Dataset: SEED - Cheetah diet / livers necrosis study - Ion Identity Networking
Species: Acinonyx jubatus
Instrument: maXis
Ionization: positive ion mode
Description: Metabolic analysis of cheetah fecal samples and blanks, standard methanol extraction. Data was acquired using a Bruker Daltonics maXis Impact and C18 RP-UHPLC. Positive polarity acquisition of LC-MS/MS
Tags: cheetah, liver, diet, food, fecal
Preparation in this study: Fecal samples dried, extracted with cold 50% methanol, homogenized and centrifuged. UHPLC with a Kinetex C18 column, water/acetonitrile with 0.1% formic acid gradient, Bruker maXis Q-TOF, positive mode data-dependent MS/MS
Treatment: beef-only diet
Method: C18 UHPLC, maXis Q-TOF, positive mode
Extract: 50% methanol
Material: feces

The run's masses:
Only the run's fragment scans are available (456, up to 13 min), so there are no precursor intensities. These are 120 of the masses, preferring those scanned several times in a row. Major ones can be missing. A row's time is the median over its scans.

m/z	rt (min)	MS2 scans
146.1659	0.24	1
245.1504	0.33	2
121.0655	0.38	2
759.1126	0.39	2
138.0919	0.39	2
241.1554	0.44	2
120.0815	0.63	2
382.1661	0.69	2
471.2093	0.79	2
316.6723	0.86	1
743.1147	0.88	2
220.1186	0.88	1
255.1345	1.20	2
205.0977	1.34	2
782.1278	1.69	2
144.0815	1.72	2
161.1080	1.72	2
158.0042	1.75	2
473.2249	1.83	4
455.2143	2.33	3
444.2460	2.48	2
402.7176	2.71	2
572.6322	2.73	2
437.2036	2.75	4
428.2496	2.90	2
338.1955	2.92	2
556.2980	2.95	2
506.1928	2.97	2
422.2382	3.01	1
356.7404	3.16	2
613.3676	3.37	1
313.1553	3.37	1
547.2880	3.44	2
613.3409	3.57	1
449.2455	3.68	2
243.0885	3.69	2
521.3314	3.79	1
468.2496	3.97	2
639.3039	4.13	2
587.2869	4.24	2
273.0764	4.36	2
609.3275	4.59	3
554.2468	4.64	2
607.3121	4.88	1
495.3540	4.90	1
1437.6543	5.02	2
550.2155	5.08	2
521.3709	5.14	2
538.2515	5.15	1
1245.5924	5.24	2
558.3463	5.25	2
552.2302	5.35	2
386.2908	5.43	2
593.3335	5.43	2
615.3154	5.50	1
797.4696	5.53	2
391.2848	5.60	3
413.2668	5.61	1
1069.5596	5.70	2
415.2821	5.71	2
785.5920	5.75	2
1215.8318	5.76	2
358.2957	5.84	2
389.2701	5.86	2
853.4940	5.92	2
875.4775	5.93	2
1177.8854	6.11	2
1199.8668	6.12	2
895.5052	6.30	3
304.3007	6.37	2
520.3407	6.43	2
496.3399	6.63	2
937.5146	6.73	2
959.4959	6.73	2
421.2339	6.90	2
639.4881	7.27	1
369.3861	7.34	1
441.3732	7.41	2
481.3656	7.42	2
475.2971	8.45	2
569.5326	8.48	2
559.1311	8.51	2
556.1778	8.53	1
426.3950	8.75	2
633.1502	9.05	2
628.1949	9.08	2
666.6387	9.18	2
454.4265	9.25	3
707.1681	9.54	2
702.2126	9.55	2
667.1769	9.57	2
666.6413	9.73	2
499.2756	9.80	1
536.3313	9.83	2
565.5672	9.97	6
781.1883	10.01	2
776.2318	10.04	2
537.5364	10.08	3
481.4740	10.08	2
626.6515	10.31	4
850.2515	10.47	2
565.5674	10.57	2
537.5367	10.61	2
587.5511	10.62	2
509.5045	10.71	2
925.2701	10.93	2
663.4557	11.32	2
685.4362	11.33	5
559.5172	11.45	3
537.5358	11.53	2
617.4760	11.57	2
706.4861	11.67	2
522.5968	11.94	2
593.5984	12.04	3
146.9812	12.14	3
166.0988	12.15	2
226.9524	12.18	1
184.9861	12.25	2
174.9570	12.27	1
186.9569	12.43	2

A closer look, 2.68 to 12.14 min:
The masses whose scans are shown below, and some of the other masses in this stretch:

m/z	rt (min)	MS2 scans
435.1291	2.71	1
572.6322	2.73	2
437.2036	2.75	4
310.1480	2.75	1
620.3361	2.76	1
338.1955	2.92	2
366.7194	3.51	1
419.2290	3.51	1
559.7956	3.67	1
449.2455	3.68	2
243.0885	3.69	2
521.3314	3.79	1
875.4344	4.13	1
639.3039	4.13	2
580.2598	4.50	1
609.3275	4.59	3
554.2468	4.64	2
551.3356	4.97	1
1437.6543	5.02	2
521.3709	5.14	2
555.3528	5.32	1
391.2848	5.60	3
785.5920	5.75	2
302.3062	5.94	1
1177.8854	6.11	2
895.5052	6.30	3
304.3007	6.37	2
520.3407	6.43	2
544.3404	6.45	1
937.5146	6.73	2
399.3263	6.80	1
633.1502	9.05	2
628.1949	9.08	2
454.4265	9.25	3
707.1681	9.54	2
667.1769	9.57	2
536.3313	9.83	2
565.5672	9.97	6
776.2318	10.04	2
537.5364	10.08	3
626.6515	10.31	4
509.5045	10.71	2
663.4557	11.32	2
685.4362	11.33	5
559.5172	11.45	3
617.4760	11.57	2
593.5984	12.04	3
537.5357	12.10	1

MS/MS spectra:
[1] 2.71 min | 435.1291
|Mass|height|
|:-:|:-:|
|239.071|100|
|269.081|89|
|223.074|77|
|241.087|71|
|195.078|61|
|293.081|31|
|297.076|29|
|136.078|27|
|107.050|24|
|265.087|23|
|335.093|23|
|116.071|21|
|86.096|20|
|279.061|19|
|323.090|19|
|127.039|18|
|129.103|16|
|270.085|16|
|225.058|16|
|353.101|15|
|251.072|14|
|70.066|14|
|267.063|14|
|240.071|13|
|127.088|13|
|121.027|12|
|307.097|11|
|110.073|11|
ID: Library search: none. No formula scored well. By mass alone: 127.088 C6H11N2O+, 116.071 C5H10NO2+, 107.050 C7H7O+, 86.096 C5H12N+, 70.066 C4H8N+. Commonly read as 86.096 (leucine or isoleucine immonium), though other structures fit.

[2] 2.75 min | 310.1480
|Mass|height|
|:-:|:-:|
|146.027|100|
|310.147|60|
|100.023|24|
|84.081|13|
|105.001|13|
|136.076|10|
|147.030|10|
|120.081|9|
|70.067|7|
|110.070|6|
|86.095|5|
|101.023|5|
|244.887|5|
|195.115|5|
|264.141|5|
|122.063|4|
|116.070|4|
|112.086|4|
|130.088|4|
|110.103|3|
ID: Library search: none. Formula candidates: C16H24NO3S+, score 0.78. If right, neutral C16H23NO3S, [M+H]+. If C16H24NO3S+: fragments: 146.027 C5H8NO2S+, 136.076 C8H10NO+, 122.063 C4H12NOS+, 120.081 C8H10N+, 105.001 C3H5O2S+, 101.023 C4H5O3+, 100.023 C4H6NS+, 84.081 C5H10N+.

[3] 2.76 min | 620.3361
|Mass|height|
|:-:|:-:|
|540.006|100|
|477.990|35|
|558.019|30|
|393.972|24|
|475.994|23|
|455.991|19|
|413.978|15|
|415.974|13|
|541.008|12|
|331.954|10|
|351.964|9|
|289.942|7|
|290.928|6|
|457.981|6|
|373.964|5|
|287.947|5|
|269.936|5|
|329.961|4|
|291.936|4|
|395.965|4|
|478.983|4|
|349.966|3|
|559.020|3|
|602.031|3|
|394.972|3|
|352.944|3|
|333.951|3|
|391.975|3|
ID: Tentative composition C27H47N7NaO8+. This ion alone may not settle the call. Some main peaks are unassigned, so the spectrum may be mixed.

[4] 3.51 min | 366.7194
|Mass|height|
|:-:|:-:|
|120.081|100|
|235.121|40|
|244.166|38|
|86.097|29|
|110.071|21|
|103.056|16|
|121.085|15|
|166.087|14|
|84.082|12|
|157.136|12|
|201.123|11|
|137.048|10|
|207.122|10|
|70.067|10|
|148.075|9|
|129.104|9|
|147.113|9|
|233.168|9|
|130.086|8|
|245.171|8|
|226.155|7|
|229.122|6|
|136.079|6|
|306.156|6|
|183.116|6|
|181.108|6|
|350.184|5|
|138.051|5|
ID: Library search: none. No formula scored well. By mass alone: 147.113 C6H15N2O2+, 129.104 C6H13N2O+, 120.081 C8H10N+, 110.071 C5H8N3+, 103.056 C8H7+, 86.097 C5H12N+, 84.082 C5H10N+. Commonly read as 120.081 (phenylalanine immonium), 110.071 (histidine immonium), 86.097 (leucine or isoleucine immonium), though other structures fit.

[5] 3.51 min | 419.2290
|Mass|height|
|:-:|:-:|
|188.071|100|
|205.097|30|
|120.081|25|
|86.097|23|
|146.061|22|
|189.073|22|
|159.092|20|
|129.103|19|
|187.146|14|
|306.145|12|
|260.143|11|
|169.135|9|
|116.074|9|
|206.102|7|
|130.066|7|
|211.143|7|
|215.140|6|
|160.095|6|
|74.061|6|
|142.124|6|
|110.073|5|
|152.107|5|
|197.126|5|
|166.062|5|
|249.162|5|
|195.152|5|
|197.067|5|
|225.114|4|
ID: [M+H]+ of C21H30N4O5; a weak lead is CC(C)CC(N)C(=O)NC(C(=O)NC(Cc1c[nH]c2ccccc12)C(=O)O)C(C)O or something close to it. (p = 0.52).
Peak assignments: 306.145 C15H20N3O4+; 260.143 C19H18N+; 249.162 C14H21N2O2+; 215.140 C10H19N2O3+; 205.097 C11H13N2O2+; 197.126 C5H17N4O4+; 197.067 C7H9N4O3+; 188.071 C11H10NO2+; 187.146 C9H19N2O2+; 169.135 C9H17N2O+; 166.062 C7H8N3O2+; 159.092 C10H11N2+; 152.107 C9H14NO+; 146.061 C9H8NO+; 130.066 C9H8N+; 129.103 C6H13N2O+; 120.081 C8H10N+; 86.097 C5H12N+; 74.061 C3H8NO+

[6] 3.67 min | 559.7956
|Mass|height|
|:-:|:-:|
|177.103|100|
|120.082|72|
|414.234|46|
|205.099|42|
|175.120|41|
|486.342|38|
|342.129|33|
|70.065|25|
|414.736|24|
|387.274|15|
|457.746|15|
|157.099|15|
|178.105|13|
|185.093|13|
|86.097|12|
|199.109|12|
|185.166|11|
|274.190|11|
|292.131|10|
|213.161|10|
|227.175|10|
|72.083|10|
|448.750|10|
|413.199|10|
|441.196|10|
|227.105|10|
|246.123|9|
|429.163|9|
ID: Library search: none. No formula scored well. By mass alone: 120.082 C8H10N+, 86.097 C5H12N+, 70.065 C4H8N+. Commonly read as 120.082 (phenylalanine immonium), 70.065 (proline immonium), though other structures fit.

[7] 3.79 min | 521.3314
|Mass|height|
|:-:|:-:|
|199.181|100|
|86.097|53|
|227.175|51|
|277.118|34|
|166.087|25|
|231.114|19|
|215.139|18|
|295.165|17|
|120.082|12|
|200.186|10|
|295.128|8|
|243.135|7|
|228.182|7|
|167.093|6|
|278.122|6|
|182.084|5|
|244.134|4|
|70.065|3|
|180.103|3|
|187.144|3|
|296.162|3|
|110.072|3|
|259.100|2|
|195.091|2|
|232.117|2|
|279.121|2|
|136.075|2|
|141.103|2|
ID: Likely formula C27H44N4O6 ([M+H]+, ion C27H45N4O6+). A better scan would help confirm this. (p = 0.81).
Peak assignments: 295.165 C15H23N2O4+; 277.118 C14H17N2O4+; 243.135 C11H19N2O4+; 231.114 C13H15N2O2+; 215.139 C10H19N2O3+; 199.181 C11H23N2O+; 166.087 C9H12NO2+; 120.082 C8H10N+; 86.097 C5H12N+

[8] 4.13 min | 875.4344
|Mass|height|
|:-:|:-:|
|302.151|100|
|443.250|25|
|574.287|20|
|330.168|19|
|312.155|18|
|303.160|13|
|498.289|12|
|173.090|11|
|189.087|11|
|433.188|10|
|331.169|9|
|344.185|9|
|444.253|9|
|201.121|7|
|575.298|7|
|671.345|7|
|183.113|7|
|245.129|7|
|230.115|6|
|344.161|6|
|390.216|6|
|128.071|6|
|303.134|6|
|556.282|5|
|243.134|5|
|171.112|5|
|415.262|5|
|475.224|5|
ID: Tentative composition C41H63N8O11S+. (p = 0.53).
Peak assignments: 128.071 C6H10NO2+

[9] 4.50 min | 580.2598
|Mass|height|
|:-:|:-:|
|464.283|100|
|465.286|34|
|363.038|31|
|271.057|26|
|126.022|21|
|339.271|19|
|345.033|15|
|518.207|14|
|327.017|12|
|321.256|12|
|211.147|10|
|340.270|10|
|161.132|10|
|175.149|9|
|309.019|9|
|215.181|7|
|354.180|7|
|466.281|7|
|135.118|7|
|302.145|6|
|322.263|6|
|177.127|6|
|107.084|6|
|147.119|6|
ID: Likely taurodeoxycholic acid 3-sulfate, CC(CCC(=O)NCCS(=O)(=O)O)C1CCC2C3CCC4CC(OS(=O)(=O)O)CCC4(C)C3CC(O)C12C or a close isomer (C26H45NO9S2, [M+H]+). (p = 0.89). Class: Steroids and steroid derivatives.
Peak assignments: 466.281 C25H40NO7+; 345.033 C10H17O9S2+; 340.270 C20H38NOS+; 339.271 C24H35O+; 215.181 C16H23+; 175.149 C13H19+; 147.119 C11H15+; 135.118 C10H15+; 126.022 C2H8NO3S+
Possible structures for C26H45NO9S2 [M+H]+ (probability): 34% taurodeoxycholic acid 3-sulfate, CC(CCC(=O)NCCS(=O)(=O)O)C1CCC2C3CCC4CC(OS(=O)(=O)O)CCC4(C)C3CC(O)C12C; 3% Taurochenodeoxycholic acid 3-sulfate, CC(CCC(=O)NCCS(=O)(=O)O)C1CCC2C3C(O)CC4CC(OS(=O)(=O)O)CCC4(C)C3CCC12C; 63% none of these

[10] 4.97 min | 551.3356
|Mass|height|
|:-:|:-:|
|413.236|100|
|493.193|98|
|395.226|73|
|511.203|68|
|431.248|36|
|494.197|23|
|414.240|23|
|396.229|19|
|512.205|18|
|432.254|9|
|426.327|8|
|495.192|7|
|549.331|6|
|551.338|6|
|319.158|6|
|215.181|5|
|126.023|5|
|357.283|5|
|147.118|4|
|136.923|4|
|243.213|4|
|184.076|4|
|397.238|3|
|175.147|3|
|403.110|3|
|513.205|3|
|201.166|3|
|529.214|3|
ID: Tentative composition C26H51N2O8S+. Some main peaks are unassigned, so the spectrum may be mixed.

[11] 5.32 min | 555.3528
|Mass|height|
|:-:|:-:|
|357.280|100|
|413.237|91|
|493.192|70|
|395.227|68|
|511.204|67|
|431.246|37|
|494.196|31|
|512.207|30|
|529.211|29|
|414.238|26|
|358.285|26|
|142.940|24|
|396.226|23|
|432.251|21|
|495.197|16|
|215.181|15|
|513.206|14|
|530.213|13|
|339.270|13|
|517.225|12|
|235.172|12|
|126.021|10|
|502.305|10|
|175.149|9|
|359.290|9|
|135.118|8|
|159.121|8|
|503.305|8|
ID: Likely formula C30H50O9 ([M+H]+, ion C30H51O9+). Some main peaks are unassigned, so the spectrum may be mixed.

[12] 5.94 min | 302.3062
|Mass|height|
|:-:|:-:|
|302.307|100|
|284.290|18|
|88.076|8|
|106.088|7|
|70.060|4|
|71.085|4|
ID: Likely formula C18H39NO2 ([M+H]+, ion C18H40NO2+).

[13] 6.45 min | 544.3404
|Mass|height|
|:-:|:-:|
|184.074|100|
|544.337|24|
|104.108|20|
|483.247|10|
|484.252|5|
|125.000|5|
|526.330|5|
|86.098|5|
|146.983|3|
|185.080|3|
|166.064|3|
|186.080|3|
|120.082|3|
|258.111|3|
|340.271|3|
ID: Probably LPC 20:4, C28H50NO7P, as [M+H]+. (p = 0.88).
Peak assignments: 544.337 C28H51NO7P+ (precursor); 526.330 C28H49NO6P+ (H2O lost); 184.074 C5H15NO4P+; 125.000 C2H6O4P+; 104.108 C5H14NO+

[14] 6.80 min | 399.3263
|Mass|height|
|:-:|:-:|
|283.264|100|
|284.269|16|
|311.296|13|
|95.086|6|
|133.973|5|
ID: Tentative composition C27H43O2+. (p = 0.88). Class: Steroids and steroid derivatives. A better scan would help confirm this.
Peak assignments: 311.296 C20H39O2+ (C7H4 lost); 283.264 C18H35O2+; 95.086 C7H11+
Possible structures (probability): 26% Calcitriol, C=C1C(=CC=C2CCCC3(C)C2CCC3C(C)CCCC(C)(C)O)CC(O)CC1O as [M+H-H2O]+; 7% Tacalcitol, C=C1C(=CC=C2CCCC3(C)C2CCC3C(C)CCC(O)C(C)C)CC(O)CC1O as [M+H-H2O]+; 5% CC(=CCC(=O)C(C)C1CCC2C3CC=C4CCCCC4(C)C3CCC12C)CO as [M+H]+; 4% CC(C)C(=O)C=CC(C)C1CCC2C3CC=C4CC(O)CCC4(C)C3CCC12C as [M+H]+; 58% none of these

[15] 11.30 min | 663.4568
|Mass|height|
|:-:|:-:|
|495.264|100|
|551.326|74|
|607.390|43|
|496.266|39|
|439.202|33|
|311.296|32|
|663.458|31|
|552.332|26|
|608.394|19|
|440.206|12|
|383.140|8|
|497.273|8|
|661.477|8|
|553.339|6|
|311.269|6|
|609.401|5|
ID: Tentative composition C42H64O4P+. This ion alone may not settle the call.

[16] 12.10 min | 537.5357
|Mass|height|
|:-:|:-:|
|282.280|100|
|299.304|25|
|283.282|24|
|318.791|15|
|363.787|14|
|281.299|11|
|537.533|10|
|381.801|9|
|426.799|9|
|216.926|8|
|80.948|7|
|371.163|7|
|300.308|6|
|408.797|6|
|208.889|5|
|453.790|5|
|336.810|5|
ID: [M+H]+ of C34H68N2O2; a weak lead is N-[2-(hexadecanoylamino)ethyl]hexadecanamide, CCCCCCCCCCCCCCCC(=O)NCCNC(=O)CCCCCCCCCCCCCCC or something close to it. (p = 0.65). Class: Fatty Acyls.
Peak assignments: 537.533 C34H69N2O2+ (precursor); 282.280 C18H36NO+

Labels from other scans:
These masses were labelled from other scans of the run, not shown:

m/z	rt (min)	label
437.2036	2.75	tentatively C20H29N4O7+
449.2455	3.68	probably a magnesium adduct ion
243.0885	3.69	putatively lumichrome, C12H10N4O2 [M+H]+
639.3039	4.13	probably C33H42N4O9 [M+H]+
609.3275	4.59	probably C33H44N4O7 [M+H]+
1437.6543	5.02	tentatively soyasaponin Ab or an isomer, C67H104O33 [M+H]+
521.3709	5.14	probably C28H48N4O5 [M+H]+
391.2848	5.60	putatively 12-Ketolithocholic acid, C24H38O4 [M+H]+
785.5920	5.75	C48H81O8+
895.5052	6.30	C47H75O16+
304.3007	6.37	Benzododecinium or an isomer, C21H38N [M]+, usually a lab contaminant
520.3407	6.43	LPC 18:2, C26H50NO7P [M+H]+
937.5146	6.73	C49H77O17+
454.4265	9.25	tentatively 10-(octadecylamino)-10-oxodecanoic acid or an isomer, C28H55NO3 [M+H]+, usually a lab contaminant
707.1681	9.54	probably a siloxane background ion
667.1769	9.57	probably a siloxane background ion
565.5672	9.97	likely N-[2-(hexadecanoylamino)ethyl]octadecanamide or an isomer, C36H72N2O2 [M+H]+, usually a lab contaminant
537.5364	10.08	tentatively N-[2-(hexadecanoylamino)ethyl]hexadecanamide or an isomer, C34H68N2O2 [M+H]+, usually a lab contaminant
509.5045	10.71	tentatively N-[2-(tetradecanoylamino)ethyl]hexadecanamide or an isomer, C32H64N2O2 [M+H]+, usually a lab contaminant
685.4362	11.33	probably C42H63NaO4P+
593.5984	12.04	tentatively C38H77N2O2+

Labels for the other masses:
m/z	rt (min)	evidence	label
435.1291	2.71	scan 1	no label
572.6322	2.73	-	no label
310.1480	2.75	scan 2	no label
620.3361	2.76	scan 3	tentatively C27H47N7NaO8+ (the spectrum may be mixed)
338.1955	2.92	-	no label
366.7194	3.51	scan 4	no label
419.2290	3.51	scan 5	tentatively CC(C)CC(N)C(=O)NC(C(=O)NC(Cc1c[nH]c2ccccc12)C(=O)O)C(C)O or an isomer, C21H30N4O5 [M+H]+
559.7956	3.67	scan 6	no label
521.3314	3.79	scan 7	probably C27H44N4O6 [M+H]+
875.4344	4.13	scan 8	tentatively C41H63N8O11S+
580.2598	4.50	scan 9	likely taurodeoxycholic acid 3-sulfate or an isomer, C26H45NO9S2 [M+H]+
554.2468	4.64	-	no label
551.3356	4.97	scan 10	tentatively C26H51N2O8S+ (the spectrum may be mixed)
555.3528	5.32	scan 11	probably C30H50O9 [M+H]+ (the spectrum may be mixed)
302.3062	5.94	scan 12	probably C18H39NO2 [M+H]+
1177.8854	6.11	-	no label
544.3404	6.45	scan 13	likely LPC 20:4, C28H50NO7P [M+H]+
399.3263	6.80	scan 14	tentatively C27H43O2+
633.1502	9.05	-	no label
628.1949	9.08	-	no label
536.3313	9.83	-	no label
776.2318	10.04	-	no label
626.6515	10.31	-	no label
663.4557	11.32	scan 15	tentatively C42H64O4P+
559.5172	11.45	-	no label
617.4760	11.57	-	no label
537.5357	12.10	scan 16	tentatively N-[2-(hexadecanoylamino)ethyl]hexadecanamide or an isomer, C34H68N2O2 [M+H]+, usually a lab contaminant